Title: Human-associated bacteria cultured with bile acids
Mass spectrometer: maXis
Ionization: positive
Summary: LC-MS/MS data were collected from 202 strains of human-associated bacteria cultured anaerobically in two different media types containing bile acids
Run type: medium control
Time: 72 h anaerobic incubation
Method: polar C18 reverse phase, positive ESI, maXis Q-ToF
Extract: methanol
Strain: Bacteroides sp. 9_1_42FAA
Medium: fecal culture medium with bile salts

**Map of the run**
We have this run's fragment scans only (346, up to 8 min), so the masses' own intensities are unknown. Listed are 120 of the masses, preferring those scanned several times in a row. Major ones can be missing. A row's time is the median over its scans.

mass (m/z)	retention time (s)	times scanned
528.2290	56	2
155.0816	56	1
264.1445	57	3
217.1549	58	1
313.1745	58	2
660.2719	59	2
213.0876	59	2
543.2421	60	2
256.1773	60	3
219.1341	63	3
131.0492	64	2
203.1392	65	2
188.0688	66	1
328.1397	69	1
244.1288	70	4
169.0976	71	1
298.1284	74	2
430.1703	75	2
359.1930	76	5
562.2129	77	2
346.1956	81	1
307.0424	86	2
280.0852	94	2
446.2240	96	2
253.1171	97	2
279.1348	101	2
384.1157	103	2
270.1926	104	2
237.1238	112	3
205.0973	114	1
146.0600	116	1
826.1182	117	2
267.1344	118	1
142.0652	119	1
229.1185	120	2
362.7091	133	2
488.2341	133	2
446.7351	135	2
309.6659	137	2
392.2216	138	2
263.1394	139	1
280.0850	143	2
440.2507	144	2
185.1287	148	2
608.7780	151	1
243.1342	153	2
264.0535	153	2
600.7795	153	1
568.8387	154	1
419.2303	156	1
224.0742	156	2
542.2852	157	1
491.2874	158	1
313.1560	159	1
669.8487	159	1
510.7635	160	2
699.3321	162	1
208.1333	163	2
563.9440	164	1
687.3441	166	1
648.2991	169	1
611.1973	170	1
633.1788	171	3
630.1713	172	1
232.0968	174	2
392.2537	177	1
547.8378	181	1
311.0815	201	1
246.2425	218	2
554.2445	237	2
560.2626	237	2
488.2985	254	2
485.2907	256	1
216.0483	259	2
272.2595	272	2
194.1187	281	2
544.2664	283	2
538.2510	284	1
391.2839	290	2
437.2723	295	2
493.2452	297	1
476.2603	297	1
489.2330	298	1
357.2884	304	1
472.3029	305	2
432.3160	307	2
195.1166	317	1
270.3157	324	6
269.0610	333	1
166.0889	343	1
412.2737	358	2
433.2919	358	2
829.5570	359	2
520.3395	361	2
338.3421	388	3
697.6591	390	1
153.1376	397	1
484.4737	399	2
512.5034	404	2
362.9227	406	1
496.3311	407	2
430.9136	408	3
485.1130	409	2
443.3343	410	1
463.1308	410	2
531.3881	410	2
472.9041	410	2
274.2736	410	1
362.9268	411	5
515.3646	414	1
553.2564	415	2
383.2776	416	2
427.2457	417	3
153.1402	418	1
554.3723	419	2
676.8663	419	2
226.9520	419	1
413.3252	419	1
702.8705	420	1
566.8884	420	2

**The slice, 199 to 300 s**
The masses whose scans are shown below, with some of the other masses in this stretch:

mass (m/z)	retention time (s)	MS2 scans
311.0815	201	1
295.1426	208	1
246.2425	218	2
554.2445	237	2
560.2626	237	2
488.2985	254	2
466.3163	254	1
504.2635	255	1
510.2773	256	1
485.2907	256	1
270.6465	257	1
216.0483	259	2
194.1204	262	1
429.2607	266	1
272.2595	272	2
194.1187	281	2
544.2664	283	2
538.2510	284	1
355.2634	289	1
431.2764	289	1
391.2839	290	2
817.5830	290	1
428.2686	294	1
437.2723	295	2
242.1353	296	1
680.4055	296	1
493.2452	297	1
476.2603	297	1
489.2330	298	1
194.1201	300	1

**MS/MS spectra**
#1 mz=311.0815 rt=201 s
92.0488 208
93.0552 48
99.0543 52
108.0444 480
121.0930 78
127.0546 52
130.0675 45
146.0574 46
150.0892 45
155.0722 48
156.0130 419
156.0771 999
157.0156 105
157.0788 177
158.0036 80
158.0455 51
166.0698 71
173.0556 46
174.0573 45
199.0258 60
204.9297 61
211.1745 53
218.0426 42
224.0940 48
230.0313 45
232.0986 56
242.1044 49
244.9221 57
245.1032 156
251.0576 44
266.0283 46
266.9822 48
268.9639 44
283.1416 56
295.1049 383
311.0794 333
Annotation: [M+H]+ of C12H14N4O4S; best candidate, uncertain: Sulfadimethoxine, COc1cc(NS(=O)(=O)c2ccc(N)cc2)nc(OC)n1. (p = 0.56).
Peaks: 92.0488 C6H6N+; 93.0552 C3H9O3+; 99.0543 C4H7N2O+; 108.0444 C6H6NO+; 127.0546 C10H7+; 130.0675 C6H12NS+; 156.0771 C6H10N3O2+; 158.0455 C6H8NO4+; 173.0556 C6H9N2O4+; 245.1032 C12H13N4O2+ (H2O2S lost); 311.0794 C12H15N4O4S+ (precursor)
Candidates for C12H14N4O4S [M+H]+, with the chance of each: 0.56 Sulfadimethoxine, COc1cc(NS(=O)(=O)c2ccc(N)cc2)nc(OC)n1; 0.09 Sulfadoxine, COc1ncnc(NS(=O)(=O)c2ccc(N)cc2)c1OC; 0.05 sulphamoprine, COc1cc(OC)nc(NS(=O)(=O)c2ccc(N)cc2)n1; 0.30 not listed

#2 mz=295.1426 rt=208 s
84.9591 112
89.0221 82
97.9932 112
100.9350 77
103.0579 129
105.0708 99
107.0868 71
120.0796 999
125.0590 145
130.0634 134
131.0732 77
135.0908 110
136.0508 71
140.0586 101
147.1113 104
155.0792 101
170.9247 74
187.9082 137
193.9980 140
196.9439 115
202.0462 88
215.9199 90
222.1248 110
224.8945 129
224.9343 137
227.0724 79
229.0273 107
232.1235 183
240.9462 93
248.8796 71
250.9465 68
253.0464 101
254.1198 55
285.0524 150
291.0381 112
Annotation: Ion formula probably C18H19N2O2+. A better scan would help confirm this. Much of the strong signal is not assigned to this ion.

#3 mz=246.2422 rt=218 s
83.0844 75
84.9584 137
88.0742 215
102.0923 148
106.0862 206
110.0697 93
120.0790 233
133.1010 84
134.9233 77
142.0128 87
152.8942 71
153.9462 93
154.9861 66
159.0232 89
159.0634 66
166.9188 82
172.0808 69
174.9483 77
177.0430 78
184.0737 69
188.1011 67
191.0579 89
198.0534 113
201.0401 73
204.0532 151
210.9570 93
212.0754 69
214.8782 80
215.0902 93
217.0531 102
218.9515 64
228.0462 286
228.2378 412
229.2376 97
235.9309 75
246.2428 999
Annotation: Ion formula probably C14H32NO2+.

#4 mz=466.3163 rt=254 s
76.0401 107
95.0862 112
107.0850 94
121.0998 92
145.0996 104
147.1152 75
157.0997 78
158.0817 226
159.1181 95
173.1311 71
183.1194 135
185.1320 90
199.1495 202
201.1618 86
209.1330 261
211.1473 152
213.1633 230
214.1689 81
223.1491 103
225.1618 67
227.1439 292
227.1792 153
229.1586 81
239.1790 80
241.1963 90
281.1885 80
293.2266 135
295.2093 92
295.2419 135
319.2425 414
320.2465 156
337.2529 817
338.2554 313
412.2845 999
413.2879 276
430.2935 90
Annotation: [M+H]+, C26H43NO6, CC(CCC(=O)NCC(=O)O)C1CCC2C3C(O)CC4CC(O)CCC4(C)C3CC(O)C12C, glycocholic acid [level 2] Isomers are not excluded.
Peaks: 76.0401 C2H6NO2+; 95.0862 C7H11+; 107.0850 C8H11+; 158.0817 C7H12NO3+ (*C(C)CCC(=O)NCC(=O)O); 185.1320 C14H17+; 209.1330 C16H17+; 211.1473 C16H19+; 213.1633 C16H21+; 223.1491 C17H19+; 227.1439 C16H19O+; 227.1792 C17H23+; 239.1790 C18H23+; 241.1963 C18H25+; 319.2425 C24H31+; 337.2529 C24H33O+; 412.2845 C26H38NO3+ (3 H2O lost); 430.2935 C26H40NO4+ (2 H2O lost)

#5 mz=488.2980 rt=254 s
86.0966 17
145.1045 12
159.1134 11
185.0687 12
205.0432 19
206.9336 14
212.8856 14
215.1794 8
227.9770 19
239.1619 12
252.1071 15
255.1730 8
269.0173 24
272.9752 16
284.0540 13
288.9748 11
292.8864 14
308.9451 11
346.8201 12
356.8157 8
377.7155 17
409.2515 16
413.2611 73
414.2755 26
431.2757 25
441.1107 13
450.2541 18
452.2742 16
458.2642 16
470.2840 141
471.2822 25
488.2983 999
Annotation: Appears at about the same time as scan 4, and together they fit one molecule, C26H43NO6, as [M+H]+ there and [M+Na]+ here. So this ion is probably C26H43NNaO6+.

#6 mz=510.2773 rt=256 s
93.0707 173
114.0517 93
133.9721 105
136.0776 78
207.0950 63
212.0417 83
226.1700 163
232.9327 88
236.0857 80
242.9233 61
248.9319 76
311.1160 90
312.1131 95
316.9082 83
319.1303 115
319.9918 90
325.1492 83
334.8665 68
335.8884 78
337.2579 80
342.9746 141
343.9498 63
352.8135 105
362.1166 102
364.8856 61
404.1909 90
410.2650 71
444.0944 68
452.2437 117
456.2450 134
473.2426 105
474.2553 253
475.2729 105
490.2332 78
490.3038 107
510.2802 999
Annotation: Appears at about the same time as scan 4, and together they fit one molecule, C26H43NO6, as [M+H]+ there and [M+2Na-H]+ here. Without that clue: Precursor loses 2 H2O to 474.2553, 3 H2O to 456.2450. Low-mass fragments fit 93.0707 C7H9+.

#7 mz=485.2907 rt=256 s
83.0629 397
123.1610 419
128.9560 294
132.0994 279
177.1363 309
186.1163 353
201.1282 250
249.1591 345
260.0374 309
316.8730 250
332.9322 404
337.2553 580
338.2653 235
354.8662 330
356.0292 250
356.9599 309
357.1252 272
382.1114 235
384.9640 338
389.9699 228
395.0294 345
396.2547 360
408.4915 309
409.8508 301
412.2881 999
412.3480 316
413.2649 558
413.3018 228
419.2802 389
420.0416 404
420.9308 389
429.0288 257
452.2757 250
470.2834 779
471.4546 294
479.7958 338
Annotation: Ion formula probably C27H42NaO6+. A better scan would help confirm this. Much of the strong signal is not assigned to this ion.

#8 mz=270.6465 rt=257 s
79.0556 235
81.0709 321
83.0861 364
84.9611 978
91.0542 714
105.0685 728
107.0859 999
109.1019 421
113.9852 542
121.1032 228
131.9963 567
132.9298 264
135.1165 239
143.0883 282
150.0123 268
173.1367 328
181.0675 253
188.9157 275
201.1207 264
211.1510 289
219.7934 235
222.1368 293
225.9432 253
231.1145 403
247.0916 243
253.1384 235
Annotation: No confident match or formula.

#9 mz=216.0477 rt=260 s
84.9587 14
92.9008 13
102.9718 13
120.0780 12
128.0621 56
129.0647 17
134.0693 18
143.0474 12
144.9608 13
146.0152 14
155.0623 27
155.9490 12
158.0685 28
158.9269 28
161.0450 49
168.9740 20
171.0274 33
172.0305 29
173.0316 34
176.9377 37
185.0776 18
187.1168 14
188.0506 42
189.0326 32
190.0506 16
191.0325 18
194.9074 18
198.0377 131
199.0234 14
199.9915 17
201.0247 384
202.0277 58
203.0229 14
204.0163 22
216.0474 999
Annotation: C12H10NOS+; most likely C12H9NOS as [M+H]+. No structure assigned. A better scan would help confirm this. (p = 0.77).
Peaks: 128.0621 C10H8+•; 198.0377 C12H8NS+ (H2O lost); 201.0247 C11H7NOS+•; 216.0474 C12H10NOS+ (precursor)

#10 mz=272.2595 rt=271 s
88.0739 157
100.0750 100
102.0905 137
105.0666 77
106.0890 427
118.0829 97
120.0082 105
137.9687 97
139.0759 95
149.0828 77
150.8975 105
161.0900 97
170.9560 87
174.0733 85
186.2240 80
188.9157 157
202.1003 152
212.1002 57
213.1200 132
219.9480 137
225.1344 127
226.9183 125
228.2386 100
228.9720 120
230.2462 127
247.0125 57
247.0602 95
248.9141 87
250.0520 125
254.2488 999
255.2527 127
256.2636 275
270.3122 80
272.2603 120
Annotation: The ion is C16H34NO2+. Much of the strong signal is not assigned to this ion.

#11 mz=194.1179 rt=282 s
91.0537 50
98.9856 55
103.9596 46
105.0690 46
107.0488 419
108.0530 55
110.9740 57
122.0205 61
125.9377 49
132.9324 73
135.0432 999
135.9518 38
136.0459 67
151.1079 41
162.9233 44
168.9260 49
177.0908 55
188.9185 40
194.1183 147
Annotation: The ion is C11H16NO2+. A better scan would help confirm this. (p = 0.98).
Peaks: 91.0537 C7H7+; 105.0690 C8H9+ (C3H7NO2 lost); 107.0488 C7H7O+ (C4H9NO lost); 135.0432 C8H7O2+ (C3H9N lost); 177.0908 C11H13O2+ (NH3 lost); 194.1183 C11H16NO2+ (precursor)
Candidates for C11H16NO2 [M]+, with the chance of each: 0.24 (4-carboxyphenyl)methyl-trimethylazanium, C[N+](C)(C)Cc1ccc(C(=O)O)cc1; 0.76 not listed

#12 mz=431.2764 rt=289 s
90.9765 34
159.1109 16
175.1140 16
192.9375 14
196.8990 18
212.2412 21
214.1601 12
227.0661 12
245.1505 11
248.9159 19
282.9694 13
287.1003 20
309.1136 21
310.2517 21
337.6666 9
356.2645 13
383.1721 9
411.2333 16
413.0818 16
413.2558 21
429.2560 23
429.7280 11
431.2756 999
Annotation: The ion is C24H40NaO5+. A better scan would help confirm this.

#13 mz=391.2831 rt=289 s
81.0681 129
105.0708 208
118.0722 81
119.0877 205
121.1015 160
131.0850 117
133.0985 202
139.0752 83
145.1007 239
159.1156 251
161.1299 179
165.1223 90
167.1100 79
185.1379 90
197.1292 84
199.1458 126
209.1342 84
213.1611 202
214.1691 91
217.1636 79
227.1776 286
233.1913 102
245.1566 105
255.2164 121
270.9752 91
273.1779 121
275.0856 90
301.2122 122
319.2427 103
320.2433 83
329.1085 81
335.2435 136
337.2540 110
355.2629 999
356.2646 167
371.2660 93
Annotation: C24H39O4+; most likely C24H38O4 as [M+H]+. No structure assigned.

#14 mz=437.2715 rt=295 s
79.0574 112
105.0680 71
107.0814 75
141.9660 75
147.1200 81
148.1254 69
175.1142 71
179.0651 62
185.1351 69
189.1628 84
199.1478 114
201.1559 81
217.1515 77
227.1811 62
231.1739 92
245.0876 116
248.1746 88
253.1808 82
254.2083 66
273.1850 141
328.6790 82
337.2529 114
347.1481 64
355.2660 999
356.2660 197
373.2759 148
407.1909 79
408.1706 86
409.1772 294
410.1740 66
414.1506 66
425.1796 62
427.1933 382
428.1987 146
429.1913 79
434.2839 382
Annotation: Ion formula probably C25H41O4S+. A better scan would help confirm this. Much of the strong signal is not assigned to this ion.

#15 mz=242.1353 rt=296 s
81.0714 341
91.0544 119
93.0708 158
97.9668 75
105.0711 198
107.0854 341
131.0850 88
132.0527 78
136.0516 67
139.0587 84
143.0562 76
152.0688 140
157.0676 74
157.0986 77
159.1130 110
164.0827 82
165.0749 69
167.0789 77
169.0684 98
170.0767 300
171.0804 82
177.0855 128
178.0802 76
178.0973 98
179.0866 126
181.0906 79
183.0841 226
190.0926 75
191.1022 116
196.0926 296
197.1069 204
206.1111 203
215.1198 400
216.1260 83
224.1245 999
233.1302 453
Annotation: Precursor loses H2O to 224.1245, C2H6O to 196.0926.

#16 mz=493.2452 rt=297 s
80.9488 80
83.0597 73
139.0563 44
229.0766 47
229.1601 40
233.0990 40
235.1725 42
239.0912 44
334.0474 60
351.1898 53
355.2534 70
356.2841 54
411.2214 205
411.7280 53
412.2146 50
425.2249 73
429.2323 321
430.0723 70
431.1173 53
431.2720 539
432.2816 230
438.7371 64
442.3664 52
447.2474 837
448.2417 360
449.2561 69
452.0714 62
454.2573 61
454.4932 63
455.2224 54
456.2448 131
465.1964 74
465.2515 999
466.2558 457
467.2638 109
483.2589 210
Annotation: Ion formula probably C27H33N4O5+. A better scan would help confirm this.

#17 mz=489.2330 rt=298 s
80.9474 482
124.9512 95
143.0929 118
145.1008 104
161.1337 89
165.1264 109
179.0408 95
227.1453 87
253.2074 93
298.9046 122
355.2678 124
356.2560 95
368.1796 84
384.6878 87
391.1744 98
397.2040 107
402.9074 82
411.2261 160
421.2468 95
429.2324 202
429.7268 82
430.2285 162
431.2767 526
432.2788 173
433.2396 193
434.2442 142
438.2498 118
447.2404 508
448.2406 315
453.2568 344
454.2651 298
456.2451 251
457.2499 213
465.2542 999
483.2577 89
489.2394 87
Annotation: Precursor loses HCl to 453.2568, C12H20O10 to 165.1264. Low-mass fragments fit 145.1008 C11H13+.

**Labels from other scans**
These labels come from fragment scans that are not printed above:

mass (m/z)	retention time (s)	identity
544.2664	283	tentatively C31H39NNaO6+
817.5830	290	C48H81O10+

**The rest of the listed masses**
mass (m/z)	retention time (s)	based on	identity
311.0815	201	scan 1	tentatively Sulfadimethoxine, C12H14N4O4S [M+H]+, often an added standard
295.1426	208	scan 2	tentatively C18H19N2O2+ (the spectrum may be mixed)
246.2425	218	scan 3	tentatively C14H32NO2+
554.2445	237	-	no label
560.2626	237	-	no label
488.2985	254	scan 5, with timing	probably [M+Na]+ of the molecule that gives 466.3163 (putatively glycocholic acid)
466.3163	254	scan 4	putatively glycocholic acid, C26H43NO6 [M+H]+
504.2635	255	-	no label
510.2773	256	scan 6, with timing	probably [M+2Na-H]+ of the molecule that gives 466.3163 (putatively glycocholic acid)
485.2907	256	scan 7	tentatively C27H42NaO6+ (the spectrum may be mixed)
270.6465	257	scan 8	no label
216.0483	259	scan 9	probably C12H9NOS [M+H]+
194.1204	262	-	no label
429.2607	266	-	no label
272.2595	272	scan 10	probably C16H34NO2+ (the spectrum may be mixed)
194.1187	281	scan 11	probably C11H16NO2+
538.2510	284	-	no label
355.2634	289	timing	probably [M+H-2H2O]+ of the molecule that gives 391.2839 (C24H38O4)
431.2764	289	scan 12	probably C24H40NaO5+
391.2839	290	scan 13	probably C24H38O4 [M+H]+
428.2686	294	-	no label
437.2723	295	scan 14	tentatively C25H41O4S+ (the spectrum may be mixed)
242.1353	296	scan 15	no label
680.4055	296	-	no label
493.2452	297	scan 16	tentatively C27H33N4O5+
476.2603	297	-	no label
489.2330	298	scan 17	no label
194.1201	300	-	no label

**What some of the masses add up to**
- At 254 s, 3 masses probably come from one molecule, putatively glycocholic acid (C26H43NO6): 466.3163 [M+H]+, 488.2985 [M+Na]+ and 510.2773 [M+2Na-H]+.
- At 290 s, 2 masses probably come from one molecule, C24H38O4: 391.2839 [M+H]+ and 355.2634 [M+H-2H2O]+.